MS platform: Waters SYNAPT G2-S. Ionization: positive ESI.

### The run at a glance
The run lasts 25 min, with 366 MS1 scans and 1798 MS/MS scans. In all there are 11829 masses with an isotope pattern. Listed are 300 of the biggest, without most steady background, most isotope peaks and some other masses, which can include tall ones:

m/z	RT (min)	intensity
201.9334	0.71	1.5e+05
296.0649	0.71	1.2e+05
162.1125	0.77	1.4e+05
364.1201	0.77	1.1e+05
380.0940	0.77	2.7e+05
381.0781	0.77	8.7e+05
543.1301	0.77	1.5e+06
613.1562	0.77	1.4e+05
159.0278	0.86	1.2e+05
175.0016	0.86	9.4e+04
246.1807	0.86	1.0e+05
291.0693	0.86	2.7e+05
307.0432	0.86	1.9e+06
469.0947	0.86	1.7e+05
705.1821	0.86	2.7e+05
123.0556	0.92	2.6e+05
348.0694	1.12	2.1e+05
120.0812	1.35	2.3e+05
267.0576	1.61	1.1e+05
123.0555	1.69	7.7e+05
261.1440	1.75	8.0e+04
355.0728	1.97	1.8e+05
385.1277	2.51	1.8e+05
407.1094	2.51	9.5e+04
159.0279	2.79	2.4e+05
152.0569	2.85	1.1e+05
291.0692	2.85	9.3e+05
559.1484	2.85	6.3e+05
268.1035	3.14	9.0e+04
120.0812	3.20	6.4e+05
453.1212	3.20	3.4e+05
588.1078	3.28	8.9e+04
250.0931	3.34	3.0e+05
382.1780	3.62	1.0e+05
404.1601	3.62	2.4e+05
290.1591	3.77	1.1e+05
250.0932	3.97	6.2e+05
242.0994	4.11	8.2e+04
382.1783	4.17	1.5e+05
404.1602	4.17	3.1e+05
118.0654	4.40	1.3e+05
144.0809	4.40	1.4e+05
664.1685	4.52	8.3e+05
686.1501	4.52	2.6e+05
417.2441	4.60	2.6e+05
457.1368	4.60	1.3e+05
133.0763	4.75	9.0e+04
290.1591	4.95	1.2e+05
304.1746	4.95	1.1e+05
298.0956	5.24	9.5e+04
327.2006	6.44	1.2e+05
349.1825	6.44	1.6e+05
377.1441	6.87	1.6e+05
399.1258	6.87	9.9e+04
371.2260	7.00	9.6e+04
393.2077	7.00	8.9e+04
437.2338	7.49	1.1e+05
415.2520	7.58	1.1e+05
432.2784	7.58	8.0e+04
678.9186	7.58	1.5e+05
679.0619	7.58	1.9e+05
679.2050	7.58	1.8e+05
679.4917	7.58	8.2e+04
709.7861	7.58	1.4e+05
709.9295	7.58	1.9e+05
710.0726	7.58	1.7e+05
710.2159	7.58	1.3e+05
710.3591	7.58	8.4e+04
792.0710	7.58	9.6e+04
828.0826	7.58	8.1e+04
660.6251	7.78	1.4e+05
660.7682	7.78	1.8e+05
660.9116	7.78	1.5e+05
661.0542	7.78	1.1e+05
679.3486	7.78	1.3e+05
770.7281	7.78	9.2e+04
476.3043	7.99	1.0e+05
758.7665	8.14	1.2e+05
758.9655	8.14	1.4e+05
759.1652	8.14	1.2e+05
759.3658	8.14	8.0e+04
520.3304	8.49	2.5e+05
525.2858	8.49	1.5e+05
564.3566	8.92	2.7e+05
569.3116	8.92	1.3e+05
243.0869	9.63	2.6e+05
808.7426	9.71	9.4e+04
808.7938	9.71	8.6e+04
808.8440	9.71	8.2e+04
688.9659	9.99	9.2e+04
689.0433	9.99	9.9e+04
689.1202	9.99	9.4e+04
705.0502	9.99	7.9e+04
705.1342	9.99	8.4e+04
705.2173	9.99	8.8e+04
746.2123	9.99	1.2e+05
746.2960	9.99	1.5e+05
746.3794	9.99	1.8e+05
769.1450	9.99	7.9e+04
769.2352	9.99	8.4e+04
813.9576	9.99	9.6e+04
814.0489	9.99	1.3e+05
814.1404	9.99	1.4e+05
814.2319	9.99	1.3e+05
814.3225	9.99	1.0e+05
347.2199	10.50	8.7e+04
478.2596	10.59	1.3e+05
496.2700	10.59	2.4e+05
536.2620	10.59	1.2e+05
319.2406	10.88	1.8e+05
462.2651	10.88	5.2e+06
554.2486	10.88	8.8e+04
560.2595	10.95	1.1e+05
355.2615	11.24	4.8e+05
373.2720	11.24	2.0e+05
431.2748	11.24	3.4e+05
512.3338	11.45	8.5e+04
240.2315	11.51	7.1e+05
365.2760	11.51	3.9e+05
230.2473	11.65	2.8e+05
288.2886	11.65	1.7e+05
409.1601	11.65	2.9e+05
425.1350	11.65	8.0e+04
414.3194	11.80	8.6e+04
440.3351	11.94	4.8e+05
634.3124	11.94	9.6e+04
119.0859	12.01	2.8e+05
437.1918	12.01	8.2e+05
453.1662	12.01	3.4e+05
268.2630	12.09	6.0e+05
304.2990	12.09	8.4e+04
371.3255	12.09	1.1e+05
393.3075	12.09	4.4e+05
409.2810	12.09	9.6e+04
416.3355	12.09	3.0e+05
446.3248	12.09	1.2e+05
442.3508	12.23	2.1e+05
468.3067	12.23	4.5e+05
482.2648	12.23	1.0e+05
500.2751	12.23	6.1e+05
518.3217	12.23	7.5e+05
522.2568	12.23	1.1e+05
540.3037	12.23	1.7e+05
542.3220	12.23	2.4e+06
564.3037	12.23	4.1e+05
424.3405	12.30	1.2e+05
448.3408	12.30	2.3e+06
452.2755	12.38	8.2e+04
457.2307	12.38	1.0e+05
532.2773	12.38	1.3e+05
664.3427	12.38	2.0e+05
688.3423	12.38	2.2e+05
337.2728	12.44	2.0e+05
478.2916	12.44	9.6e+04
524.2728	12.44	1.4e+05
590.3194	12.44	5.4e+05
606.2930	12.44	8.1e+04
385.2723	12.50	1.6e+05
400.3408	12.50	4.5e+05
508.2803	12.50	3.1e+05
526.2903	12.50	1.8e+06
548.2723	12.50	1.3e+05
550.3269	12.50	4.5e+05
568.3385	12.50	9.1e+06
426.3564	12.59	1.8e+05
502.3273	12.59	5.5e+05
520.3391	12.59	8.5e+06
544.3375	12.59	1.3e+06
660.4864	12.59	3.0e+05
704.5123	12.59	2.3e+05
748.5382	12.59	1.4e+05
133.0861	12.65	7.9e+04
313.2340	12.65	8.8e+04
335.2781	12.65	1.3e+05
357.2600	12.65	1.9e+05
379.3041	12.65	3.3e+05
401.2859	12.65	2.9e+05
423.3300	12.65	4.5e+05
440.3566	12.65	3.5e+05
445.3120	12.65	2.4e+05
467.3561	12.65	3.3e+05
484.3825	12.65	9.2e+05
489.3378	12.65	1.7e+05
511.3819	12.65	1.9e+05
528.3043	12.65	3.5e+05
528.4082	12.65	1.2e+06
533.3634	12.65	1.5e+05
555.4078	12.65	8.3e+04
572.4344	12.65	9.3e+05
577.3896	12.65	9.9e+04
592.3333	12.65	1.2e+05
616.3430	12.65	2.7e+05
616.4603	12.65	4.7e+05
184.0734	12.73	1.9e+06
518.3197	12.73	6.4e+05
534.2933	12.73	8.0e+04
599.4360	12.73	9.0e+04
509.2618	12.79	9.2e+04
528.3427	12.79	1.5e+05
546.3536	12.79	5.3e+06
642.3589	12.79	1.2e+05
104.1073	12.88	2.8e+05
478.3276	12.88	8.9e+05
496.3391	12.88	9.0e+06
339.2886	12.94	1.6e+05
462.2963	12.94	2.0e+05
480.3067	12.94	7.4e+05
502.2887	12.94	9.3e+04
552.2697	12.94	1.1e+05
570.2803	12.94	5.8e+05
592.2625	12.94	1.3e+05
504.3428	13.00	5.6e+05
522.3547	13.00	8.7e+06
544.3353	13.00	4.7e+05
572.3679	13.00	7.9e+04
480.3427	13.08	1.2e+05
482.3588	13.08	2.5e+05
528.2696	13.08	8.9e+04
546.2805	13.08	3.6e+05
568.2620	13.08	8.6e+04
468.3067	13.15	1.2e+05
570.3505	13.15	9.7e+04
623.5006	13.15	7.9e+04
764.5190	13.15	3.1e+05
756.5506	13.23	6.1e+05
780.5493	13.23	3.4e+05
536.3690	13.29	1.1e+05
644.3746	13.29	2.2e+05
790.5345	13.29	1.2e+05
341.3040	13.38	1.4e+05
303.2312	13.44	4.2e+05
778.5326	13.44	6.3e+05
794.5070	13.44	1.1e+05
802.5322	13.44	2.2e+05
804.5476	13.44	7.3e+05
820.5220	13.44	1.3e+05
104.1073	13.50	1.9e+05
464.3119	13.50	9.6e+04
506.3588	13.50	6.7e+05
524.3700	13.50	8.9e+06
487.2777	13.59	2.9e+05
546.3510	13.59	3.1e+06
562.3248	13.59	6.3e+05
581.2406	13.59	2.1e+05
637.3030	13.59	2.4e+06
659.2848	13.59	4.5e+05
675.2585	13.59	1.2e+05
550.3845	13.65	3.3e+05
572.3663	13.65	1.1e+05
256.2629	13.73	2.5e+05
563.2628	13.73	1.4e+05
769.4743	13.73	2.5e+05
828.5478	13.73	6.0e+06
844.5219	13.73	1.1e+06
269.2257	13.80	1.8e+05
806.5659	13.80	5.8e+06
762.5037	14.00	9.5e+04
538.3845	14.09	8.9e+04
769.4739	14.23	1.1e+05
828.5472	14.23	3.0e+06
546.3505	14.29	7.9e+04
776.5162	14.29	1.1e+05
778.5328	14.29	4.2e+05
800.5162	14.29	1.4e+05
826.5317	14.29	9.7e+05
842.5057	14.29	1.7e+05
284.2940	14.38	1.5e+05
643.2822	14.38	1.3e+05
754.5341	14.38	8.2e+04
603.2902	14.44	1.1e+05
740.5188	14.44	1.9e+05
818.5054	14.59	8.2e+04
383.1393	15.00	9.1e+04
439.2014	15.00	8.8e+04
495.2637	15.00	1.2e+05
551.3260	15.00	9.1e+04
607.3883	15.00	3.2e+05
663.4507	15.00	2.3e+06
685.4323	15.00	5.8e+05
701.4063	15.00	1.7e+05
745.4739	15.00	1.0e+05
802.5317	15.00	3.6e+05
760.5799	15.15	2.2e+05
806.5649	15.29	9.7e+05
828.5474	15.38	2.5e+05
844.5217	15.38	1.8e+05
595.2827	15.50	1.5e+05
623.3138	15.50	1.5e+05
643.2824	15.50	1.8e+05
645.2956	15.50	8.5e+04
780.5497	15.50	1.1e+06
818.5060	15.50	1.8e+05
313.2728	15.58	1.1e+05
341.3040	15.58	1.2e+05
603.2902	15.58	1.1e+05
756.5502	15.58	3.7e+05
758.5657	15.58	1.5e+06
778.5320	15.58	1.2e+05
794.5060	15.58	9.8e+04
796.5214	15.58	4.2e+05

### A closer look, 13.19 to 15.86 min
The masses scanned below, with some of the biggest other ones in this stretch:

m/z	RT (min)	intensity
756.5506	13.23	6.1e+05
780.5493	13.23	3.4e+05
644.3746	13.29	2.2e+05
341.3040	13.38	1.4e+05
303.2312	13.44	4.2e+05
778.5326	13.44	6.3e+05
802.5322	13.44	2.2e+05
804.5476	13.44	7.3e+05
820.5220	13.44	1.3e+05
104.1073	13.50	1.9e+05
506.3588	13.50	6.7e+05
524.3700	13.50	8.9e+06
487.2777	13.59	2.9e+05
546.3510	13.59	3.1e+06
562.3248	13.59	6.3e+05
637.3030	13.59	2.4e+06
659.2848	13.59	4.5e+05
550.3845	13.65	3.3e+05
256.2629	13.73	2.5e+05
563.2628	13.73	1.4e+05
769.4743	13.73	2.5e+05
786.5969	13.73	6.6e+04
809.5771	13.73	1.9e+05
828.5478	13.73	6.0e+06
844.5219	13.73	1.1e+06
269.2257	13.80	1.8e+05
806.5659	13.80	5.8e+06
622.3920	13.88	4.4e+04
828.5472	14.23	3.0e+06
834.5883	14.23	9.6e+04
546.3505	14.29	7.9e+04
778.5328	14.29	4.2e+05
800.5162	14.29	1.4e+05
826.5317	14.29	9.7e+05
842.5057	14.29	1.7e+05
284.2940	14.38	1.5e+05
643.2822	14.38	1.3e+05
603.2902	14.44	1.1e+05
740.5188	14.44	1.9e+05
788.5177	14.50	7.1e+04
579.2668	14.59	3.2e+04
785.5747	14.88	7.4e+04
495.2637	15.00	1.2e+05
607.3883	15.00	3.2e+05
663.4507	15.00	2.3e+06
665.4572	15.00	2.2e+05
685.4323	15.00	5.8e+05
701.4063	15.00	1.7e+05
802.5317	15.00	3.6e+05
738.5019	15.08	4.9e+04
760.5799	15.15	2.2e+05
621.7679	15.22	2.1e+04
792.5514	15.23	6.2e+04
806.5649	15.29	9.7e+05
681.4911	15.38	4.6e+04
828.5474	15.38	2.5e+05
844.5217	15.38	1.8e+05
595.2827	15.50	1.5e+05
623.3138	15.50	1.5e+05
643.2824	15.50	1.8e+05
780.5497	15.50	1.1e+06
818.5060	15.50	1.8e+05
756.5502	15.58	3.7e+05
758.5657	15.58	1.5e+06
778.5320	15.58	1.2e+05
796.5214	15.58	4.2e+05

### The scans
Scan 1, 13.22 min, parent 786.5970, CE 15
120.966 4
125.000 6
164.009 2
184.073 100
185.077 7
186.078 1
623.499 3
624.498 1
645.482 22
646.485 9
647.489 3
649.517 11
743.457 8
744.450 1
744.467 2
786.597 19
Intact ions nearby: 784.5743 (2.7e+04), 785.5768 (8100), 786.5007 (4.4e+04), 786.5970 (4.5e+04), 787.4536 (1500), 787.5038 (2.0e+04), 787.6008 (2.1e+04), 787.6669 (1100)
Ion formula C44H85NO8P+; adduct and structure open. Estimated probability 0.93. Likely class: Glycerophospholipids.
Peak formulas, by exact mass:
- 786.597 = C44H85NO8P+ (precursor)
- 649.517 = C36H74O7P+
- 184.073 = C5H15NO4P+
- 125.000 = C2H6O4P+

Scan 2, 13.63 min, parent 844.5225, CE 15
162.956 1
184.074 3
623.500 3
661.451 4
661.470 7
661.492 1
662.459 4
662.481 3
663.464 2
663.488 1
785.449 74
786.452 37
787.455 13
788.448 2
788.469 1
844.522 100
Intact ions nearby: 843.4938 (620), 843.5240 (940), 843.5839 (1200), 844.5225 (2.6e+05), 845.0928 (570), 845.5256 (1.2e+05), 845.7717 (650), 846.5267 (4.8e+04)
Probably PC 38:6, C46H80NO8P, as [M+K]+. This ion alone may not settle the call. Estimated probability 0.81.
Peak formulas, by exact mass:
- 844.522 = C46H80KNO8P+ (precursor)
- 786.452 = C42H70KNO8P+ (C4H10 lost)
- 785.449 = C43H71KO8P+ (C3H9N lost)

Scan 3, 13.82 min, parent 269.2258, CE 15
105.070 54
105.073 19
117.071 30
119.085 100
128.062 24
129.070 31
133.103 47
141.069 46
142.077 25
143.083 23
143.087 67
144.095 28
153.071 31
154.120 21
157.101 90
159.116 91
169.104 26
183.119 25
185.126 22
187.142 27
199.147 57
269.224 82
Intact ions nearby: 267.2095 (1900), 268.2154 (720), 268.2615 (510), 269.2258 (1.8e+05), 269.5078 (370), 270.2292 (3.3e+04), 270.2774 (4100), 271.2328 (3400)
By mass alone: 157.101 C12H13+, 143.087 C11H11+, 141.069 C11H9+, 129.070 C10H9+, 119.085 C9H11+, 117.071 C9H9+, 105.070 C8H9+. No confident formula. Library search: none.

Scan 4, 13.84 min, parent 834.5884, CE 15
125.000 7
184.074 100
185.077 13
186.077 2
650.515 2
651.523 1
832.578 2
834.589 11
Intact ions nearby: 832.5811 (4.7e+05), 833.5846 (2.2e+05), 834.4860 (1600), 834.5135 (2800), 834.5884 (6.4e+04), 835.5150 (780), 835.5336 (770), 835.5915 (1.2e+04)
Lipid PC 40:7 (C48H82NO8P, [M+H]+); chains and positions are not fixed. What was isolated is the M+2 isotope of that ion. Estimated probability 0.90.

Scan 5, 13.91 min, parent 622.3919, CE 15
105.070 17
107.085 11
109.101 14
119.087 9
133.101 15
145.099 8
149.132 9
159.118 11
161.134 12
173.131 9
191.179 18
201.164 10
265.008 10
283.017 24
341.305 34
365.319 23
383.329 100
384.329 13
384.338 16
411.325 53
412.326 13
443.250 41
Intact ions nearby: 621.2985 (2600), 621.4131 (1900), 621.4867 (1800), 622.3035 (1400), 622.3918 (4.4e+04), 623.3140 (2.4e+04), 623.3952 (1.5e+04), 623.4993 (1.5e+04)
By mass alone: 159.118 C12H15+, 149.132 C11H17+, 133.101 C10H13+, 109.101 C8H13+, 107.085 C8H11+, 105.070 C8H9+. No confident formula. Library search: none.

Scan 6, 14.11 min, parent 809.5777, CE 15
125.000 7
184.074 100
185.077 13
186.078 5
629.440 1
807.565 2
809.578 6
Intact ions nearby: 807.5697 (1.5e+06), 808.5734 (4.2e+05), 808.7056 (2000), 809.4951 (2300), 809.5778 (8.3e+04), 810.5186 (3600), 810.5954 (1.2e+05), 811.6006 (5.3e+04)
Best ion formula, uncertain: C45H82N2O8P+. This ion alone may not settle the call. Estimated probability 0.73.
Peak formulas, by exact mass:
- 809.578 = C45H82N2O8P+ (precursor)
- 184.074 = C5H15NO4P+
- 125.000 = C2H6O4P+

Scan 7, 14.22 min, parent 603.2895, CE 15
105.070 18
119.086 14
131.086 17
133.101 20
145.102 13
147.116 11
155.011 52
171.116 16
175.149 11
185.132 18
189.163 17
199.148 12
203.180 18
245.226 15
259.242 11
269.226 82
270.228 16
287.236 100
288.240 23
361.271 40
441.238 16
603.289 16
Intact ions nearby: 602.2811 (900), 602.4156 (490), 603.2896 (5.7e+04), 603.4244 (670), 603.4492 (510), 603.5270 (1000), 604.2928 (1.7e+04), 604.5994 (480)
Best ion formula, uncertain: C29H48O11P+. Estimated probability 0.73.
Peak formulas, by exact mass:
- 603.289 = C29H48O11P+ (precursor)
- 269.226 = C20H29+
- 259.242 = C19H31+
- 245.226 = C18H29+
- 203.180 = C15H23+
- 199.148 = C15H19+
- 185.132 = C14H17+
- 175.149 = C13H19+
- 171.116 = C13H15+
- 155.011 = C3H8O5P+
- 145.102 = C11H13+
- 133.101 = C10H13+
- 131.086 = C10H11+
- 119.086 = C9H11+
- 105.070 = C8H9+

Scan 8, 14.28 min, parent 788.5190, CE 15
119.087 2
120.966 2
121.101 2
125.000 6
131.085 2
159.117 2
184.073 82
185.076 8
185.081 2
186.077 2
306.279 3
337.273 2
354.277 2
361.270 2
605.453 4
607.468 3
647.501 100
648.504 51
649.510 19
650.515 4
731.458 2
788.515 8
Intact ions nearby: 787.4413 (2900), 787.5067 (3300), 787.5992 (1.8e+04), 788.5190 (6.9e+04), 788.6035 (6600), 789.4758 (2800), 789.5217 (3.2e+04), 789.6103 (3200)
Ion formula C45H75NO8P+; adduct and structure open. Estimated probability 1.00.
Peak formulas, by exact mass:
- 788.515 = C45H75NO8P+ (precursor)
- 184.073 = C5H15NO4P+
- 125.000 = C2H6O4P+

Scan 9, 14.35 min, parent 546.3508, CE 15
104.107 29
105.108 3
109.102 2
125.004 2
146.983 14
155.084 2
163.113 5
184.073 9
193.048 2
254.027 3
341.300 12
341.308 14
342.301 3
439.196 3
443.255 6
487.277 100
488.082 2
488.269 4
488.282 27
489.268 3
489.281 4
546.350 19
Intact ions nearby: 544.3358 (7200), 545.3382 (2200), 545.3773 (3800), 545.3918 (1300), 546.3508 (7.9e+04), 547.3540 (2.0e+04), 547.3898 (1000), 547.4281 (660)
Best ion formula, uncertain: C26H54NNaO7P+. This ion alone may not settle the call.

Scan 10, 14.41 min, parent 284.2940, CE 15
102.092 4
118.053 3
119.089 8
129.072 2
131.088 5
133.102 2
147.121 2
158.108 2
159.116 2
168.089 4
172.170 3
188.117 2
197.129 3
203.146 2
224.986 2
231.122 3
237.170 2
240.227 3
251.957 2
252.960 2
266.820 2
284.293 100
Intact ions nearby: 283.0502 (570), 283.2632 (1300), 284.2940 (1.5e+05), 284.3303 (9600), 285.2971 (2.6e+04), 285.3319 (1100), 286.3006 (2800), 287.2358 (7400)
By mass alone: 102.092 C5H12NO+. No confident formula. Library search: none.

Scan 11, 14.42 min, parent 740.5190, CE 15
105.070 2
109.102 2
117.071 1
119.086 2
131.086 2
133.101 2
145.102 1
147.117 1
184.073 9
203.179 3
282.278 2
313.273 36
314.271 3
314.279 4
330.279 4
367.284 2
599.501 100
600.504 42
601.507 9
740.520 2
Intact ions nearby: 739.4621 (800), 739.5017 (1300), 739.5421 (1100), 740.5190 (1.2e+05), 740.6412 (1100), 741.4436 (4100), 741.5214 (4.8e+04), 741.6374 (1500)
Ion formula C41H75NO8P+; adduct and structure open.

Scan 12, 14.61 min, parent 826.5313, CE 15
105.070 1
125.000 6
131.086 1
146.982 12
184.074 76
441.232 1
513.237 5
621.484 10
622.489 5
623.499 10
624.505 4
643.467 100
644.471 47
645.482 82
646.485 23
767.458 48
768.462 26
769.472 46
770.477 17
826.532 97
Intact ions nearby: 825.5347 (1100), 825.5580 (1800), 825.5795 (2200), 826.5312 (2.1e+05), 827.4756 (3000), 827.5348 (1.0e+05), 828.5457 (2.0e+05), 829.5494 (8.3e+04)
C46H78NNaO8P+; most likely C46H78NO8P as [M+Na]+. No structure assigned. This scan alone may not settle the call. Estimated probability 0.89.
Peak formulas, by exact mass:
- 826.532 = C46H78NNaO8P+ (precursor)
- 768.462 = C42H68NNaO8P+ (C4H10 lost)
- 513.237 = C27H39NaO6P+
- 146.982 = C2H5NaO4P+

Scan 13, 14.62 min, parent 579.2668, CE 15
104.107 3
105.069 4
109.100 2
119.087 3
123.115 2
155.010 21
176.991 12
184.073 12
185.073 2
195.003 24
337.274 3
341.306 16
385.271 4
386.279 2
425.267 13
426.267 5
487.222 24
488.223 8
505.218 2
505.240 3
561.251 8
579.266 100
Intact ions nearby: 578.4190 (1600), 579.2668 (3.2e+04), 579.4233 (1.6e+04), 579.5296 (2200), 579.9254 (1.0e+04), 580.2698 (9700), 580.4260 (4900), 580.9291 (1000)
By mass alone: 105.069 C8H9+, 104.107 C5H14NO+. No confident formula. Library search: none. The spectrum may be mixed.

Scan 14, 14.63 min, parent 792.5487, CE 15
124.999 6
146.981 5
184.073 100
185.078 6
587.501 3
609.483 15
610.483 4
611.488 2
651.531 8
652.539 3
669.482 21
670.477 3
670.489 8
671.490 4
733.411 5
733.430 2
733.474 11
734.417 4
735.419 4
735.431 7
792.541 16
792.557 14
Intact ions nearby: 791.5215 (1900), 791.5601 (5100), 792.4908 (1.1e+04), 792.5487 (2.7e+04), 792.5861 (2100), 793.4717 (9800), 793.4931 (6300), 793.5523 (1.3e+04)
Best ion formula, uncertain: C45H79NO8P+. This scan alone may not settle the call. Estimated probability 0.72.
Peak formulas, by exact mass:
- 792.557 = C45H79NO8P+ (precursor)
- 184.073 = C5H15NO4P+

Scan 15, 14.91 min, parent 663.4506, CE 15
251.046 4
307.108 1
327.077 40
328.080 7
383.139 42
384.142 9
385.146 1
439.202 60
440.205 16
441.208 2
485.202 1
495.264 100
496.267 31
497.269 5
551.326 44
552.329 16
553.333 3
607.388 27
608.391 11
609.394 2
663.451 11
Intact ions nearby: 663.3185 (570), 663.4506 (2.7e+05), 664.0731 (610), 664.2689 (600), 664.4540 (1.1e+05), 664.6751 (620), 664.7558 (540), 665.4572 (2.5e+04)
Ion formula C42H64O4P+; adduct and structure open. This scan alone may not settle the call.

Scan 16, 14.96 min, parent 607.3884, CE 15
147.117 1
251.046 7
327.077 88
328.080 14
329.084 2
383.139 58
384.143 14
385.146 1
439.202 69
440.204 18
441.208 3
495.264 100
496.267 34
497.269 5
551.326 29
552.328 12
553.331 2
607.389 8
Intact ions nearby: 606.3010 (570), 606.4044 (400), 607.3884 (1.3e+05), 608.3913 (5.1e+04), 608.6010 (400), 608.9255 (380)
Ranked ion formulas (unconfirmed): C40H51N2O3+ 0.09. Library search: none.

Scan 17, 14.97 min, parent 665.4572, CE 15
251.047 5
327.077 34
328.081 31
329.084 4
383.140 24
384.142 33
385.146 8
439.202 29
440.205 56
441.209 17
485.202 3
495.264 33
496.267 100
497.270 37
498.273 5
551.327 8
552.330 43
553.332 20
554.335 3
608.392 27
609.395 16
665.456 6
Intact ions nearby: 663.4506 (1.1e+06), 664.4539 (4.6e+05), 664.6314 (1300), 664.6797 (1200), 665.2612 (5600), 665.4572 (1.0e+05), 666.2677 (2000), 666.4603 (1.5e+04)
Ion formula C42H64O4P+; adduct and structure open. What was isolated is the M+2 isotope of that ion.

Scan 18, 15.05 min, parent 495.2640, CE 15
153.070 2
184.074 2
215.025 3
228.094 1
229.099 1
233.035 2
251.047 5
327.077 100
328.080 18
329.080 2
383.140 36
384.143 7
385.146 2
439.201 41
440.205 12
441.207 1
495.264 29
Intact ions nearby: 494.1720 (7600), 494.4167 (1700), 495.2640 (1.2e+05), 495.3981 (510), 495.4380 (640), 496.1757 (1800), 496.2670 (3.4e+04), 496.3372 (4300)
Tentatively tris(4-tert-butylphenyl) phosphate, CC(C)(C)c1ccc(OP(=O)(Oc2ccc(C(C)(C)C)cc2)Oc2ccc(C(C)(C)C)cc2)cc1 (C30H39O4P, [M+H]+). Estimated probability 0.51. Likely class: Organic phosphoric acids and derivatives.
Possible structures for C30H39O4P [M+H]+ (probability):
- 0.51 tris(4-tert-butylphenyl) phosphate, CC(C)(C)c1ccc(OP(=O)(Oc2ccc(C(C)(C)C)cc2)Oc2ccc(C(C)(C)C)cc2)cc1
- 0.09 Tris(tert-butylphenyl) phosphate, CC(C)(C)c1ccccc1OP(=O)(Oc1ccccc1C(C)(C)C)Oc1ccccc1C(C)(C)C
- 0.06 tris[4-(2-methylpropyl)phenyl] phosphate, CC(C)Cc1ccc(OP(=O)(Oc2ccc(CC(C)C)cc2)Oc2ccc(CC(C)C)cc2)cc1
- 0.34 something else
Peak formulas, by exact mass:
- 495.264 = C30H40O4P+ (precursor)
- 383.140 = C22H24O4P+
- 327.077 = C18H16O4P+
- 251.047 = C12H12O4P+

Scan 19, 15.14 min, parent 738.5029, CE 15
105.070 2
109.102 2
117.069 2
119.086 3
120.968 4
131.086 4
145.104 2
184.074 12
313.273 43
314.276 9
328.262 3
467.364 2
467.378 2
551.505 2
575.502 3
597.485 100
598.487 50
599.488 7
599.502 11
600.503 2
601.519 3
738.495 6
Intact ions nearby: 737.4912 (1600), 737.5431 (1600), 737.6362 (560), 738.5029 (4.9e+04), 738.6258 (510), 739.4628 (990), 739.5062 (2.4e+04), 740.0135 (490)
Ion formula C41H73NO8P+; adduct and structure open. Estimated probability 1.00.
Peak formulas, by exact mass:
- 599.502 = C39H67O4+
- 313.273 = C19H37O3+
- 184.074 = C5H15NO4P+
- 131.086 = C10H11+

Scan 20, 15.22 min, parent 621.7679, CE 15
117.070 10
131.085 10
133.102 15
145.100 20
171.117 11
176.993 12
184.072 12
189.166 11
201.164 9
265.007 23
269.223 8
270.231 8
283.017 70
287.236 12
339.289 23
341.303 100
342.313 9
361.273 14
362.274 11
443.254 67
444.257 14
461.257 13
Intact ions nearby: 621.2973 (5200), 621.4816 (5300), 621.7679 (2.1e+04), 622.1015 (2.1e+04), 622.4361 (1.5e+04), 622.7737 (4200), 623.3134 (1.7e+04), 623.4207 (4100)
By mass alone: 171.117 C13H15+, 133.102 C10H13+, 131.085 C10H11+, 117.070 C9H9+. No confident formula. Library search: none. The spectrum may be mixed.

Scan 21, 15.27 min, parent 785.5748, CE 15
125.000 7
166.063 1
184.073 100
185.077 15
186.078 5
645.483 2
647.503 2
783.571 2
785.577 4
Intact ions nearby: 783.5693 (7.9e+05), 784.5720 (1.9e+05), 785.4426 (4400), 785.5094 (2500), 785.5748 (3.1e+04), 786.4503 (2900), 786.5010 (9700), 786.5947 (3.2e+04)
Best ion formula, uncertain: C43H82N2O8P+. This ion alone may not settle the call. Estimated probability 0.67.
Peak formulas, by exact mass:
- 785.577 = C43H82N2O8P+ (precursor)
- 184.073 = C5H15NO4P+
- 125.000 = C2H6O4P+

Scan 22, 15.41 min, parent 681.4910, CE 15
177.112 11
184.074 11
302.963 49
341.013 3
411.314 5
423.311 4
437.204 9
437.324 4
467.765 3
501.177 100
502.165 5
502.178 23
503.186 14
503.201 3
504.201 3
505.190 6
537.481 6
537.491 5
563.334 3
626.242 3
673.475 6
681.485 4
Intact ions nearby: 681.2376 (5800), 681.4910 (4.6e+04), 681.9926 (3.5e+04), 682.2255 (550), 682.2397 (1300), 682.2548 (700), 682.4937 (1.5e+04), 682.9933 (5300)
Reads as siloxane background ion. This scan alone may not settle the call. Estimated probability 0.93. The spectrum may be mixed.

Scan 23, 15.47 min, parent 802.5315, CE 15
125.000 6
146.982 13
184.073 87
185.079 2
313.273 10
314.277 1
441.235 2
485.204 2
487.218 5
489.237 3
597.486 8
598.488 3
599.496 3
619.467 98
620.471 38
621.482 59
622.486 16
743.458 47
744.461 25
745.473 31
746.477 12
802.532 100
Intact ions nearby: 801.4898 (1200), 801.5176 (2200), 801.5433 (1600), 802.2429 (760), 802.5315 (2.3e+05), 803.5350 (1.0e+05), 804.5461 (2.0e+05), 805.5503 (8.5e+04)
Ion formula C44H78NNaO8P+; adduct and structure open. Estimated probability 0.94.
Peak formulas, by exact mass:
- 802.532 = C44H78NNaO8P+ (precursor)
- 744.461 = C40H68NNaO8P+ (C4H10 lost)
- 313.273 = C19H37O3+
- 146.982 = C2H5NaO4P+

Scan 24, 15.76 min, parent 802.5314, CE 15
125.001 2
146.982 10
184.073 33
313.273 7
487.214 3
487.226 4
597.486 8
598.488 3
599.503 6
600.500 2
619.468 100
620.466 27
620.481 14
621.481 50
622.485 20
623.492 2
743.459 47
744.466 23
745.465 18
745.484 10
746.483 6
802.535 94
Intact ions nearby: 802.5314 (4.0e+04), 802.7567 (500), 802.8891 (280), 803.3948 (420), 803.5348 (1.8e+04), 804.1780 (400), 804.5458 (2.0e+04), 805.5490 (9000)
Ion formula C44H78NNaO8P+; adduct and structure open. Estimated probability 0.94. Likely class: Glycerophospholipids.
Peak formulas, by exact mass:
- 802.535 = C44H78NNaO8P+ (precursor)
- 745.465 = C40H69NNaO8P+•
- 313.273 = C19H37O3+
- 146.982 = C2H5NaO4P+

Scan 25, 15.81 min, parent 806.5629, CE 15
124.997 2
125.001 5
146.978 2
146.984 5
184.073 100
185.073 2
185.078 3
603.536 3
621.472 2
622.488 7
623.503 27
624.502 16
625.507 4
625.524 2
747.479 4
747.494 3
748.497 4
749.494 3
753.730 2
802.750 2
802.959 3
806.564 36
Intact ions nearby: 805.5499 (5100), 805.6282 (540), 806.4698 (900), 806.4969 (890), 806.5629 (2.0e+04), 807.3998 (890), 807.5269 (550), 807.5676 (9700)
C46H81NO8P+; most likely C46H80NO8P as [M+H]+. No structure assigned. Estimated probability 0.84.
Peak formulas, by exact mass:
- 806.564 = C46H81NO8P+ (precursor)
- 624.502 = C40H66NO4+
- 184.073 = C5H15NO4P+
- 146.984 = C4H4O4P+
- 125.001 = C2H6O4P+

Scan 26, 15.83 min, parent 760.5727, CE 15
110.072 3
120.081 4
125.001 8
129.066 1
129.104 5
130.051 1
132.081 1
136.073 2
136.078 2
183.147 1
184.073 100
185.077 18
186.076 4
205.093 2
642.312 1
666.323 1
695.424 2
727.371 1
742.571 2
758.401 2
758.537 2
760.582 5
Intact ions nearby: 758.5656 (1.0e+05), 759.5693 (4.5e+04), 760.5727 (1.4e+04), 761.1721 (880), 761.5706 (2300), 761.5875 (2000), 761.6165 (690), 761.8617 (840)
Probably PC 34:2, C42H80NO8P, as [M+H]+. What was isolated is the M+2 isotope of that ion. Estimated probability 0.89.

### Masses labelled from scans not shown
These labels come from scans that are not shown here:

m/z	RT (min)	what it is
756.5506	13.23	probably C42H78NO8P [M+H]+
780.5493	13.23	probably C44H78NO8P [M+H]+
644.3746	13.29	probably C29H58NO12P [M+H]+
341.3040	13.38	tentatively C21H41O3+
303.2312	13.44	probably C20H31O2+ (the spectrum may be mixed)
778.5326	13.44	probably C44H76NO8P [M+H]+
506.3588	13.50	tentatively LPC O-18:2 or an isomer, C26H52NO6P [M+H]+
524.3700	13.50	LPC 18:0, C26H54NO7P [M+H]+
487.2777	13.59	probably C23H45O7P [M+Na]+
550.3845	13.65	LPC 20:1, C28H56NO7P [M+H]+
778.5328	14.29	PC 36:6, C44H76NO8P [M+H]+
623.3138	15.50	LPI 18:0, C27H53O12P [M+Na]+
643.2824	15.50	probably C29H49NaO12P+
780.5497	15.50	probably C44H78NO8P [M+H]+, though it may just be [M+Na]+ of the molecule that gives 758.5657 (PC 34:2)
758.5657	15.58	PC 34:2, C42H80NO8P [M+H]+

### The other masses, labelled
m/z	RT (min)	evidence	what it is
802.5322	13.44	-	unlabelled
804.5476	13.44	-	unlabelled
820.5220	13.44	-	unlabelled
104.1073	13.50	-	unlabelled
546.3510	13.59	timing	probably [M+Na]+ of the molecule that gives 524.3700 (LPC 18:0)
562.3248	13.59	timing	probably [M+K]+ of the molecule that gives 524.3700 (LPC 18:0)
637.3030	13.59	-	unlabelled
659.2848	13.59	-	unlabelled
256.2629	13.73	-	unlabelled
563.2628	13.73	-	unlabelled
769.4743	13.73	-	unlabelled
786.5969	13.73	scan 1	C44H85NO8P+
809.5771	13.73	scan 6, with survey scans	probably an isotope peak of 806.5659, and not the ion that its scan alone suggests
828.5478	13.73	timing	probably [M+Na]+ of the molecule that gives 844.5219 (likely PC 38:6)
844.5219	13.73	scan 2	likely PC 38:6, C46H80NO8P [M+K]+
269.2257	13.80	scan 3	unlabelled
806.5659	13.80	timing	probably [M+H]+ of the molecule that gives 844.5219 (likely PC 38:6)
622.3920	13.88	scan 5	unlabelled
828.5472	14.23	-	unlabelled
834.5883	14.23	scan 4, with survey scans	probably an isotope peak of 832.5805
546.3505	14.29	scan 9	tentatively C26H54NNaO7P+
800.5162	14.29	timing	probably [M+Na]+ of the molecule that gives 778.5328 (PC 36:6)
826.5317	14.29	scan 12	probably C46H78NO8P [M+Na]+
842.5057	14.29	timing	probably [M+K]+ of the molecule that gives 826.5317 (C46H78NO8P)
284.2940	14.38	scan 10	unlabelled
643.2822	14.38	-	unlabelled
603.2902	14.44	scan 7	tentatively C29H48O11P+
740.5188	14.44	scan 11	probably C41H75NO8P+
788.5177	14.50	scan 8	C45H75NO8P+
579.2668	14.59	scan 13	unlabelled
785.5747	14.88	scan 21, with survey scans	probably an isotope peak of 782.5654, and not the ion that its scan alone suggests
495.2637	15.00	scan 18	tentatively tris(4-tert-butylphenyl) phosphate, C30H39O4P [M+H]+, usually a lab contaminant
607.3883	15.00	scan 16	unlabelled
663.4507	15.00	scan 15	probably C42H64O4P+, which with 685.4323 and 701.4063 fits [M+H]+ of C42H63O4P
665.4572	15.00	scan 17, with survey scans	probably an isotope peak of 663.4507
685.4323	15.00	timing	probably [M+Na]+ of the molecule that gives 663.4507 (C42H63O4P)
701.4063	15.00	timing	probably [M+K]+ of the molecule that gives 663.4507 (C42H63O4P)
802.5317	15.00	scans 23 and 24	C44H78NNaO8P+
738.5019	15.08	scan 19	C41H73NO8P+
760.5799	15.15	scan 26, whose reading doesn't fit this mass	unlabelled
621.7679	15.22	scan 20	unlabelled
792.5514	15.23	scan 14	tentatively C45H79NO8P+
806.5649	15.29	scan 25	probably C46H80NO8P [M+H]+
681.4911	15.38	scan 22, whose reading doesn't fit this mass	likely an ethoxylated polymer, in a series 44.026 Da apart in neutral mass
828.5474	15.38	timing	probably [M+Na]+ of the molecule that gives 806.5649 (C46H80NO8P)
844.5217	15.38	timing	probably [M+K]+ of the molecule that gives 806.5649 (C46H80NO8P)
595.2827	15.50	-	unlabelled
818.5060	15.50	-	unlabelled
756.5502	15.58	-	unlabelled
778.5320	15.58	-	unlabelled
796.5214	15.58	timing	probably [M+K]+ of the molecule that gives 758.5657 (PC 34:2)

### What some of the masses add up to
- At 13.50 min, 3 masses probably come from one molecule, LPC 18:0 (C26H54NO7P): 524.3700 [M+H]+, 546.3510 [M+Na]+ and 562.3248 [M+K]+.
- At 13.73 min, 3 masses probably come from one molecule, likely PC 38:6 (C46H80NO8P): 844.5219 [M+K]+, 806.5659 [M+H]+ and 828.5478 [M+Na]+.
- At 14.29 min, 2 masses probably come from one molecule, PC 36:6 (C44H76NO8P): 778.5328 [M+H]+ and 800.5162 [M+Na]+.
- At 14.29 min, 2 masses probably come from one molecule, C46H78NO8P: 826.5317 [M+Na]+ and 842.5057 [M+K]+.
- At 15.00 min, 3 masses probably come from one molecule, C42H63O4P: 663.4507 [M+H]+, 685.4323 [M+Na]+ and 701.4063 [M+K]+.
- At 15.29 min, 3 masses probably come from one molecule, C46H80NO8P: 806.5649 [M+H]+, 828.5474 [M+Na]+ and 844.5217 [M+K]+.
- At 15.58 min, 2 masses probably come from one molecule, PC 34:2 (C42H80NO8P): 758.5657 [M+H]+ and 796.5214 [M+K]+.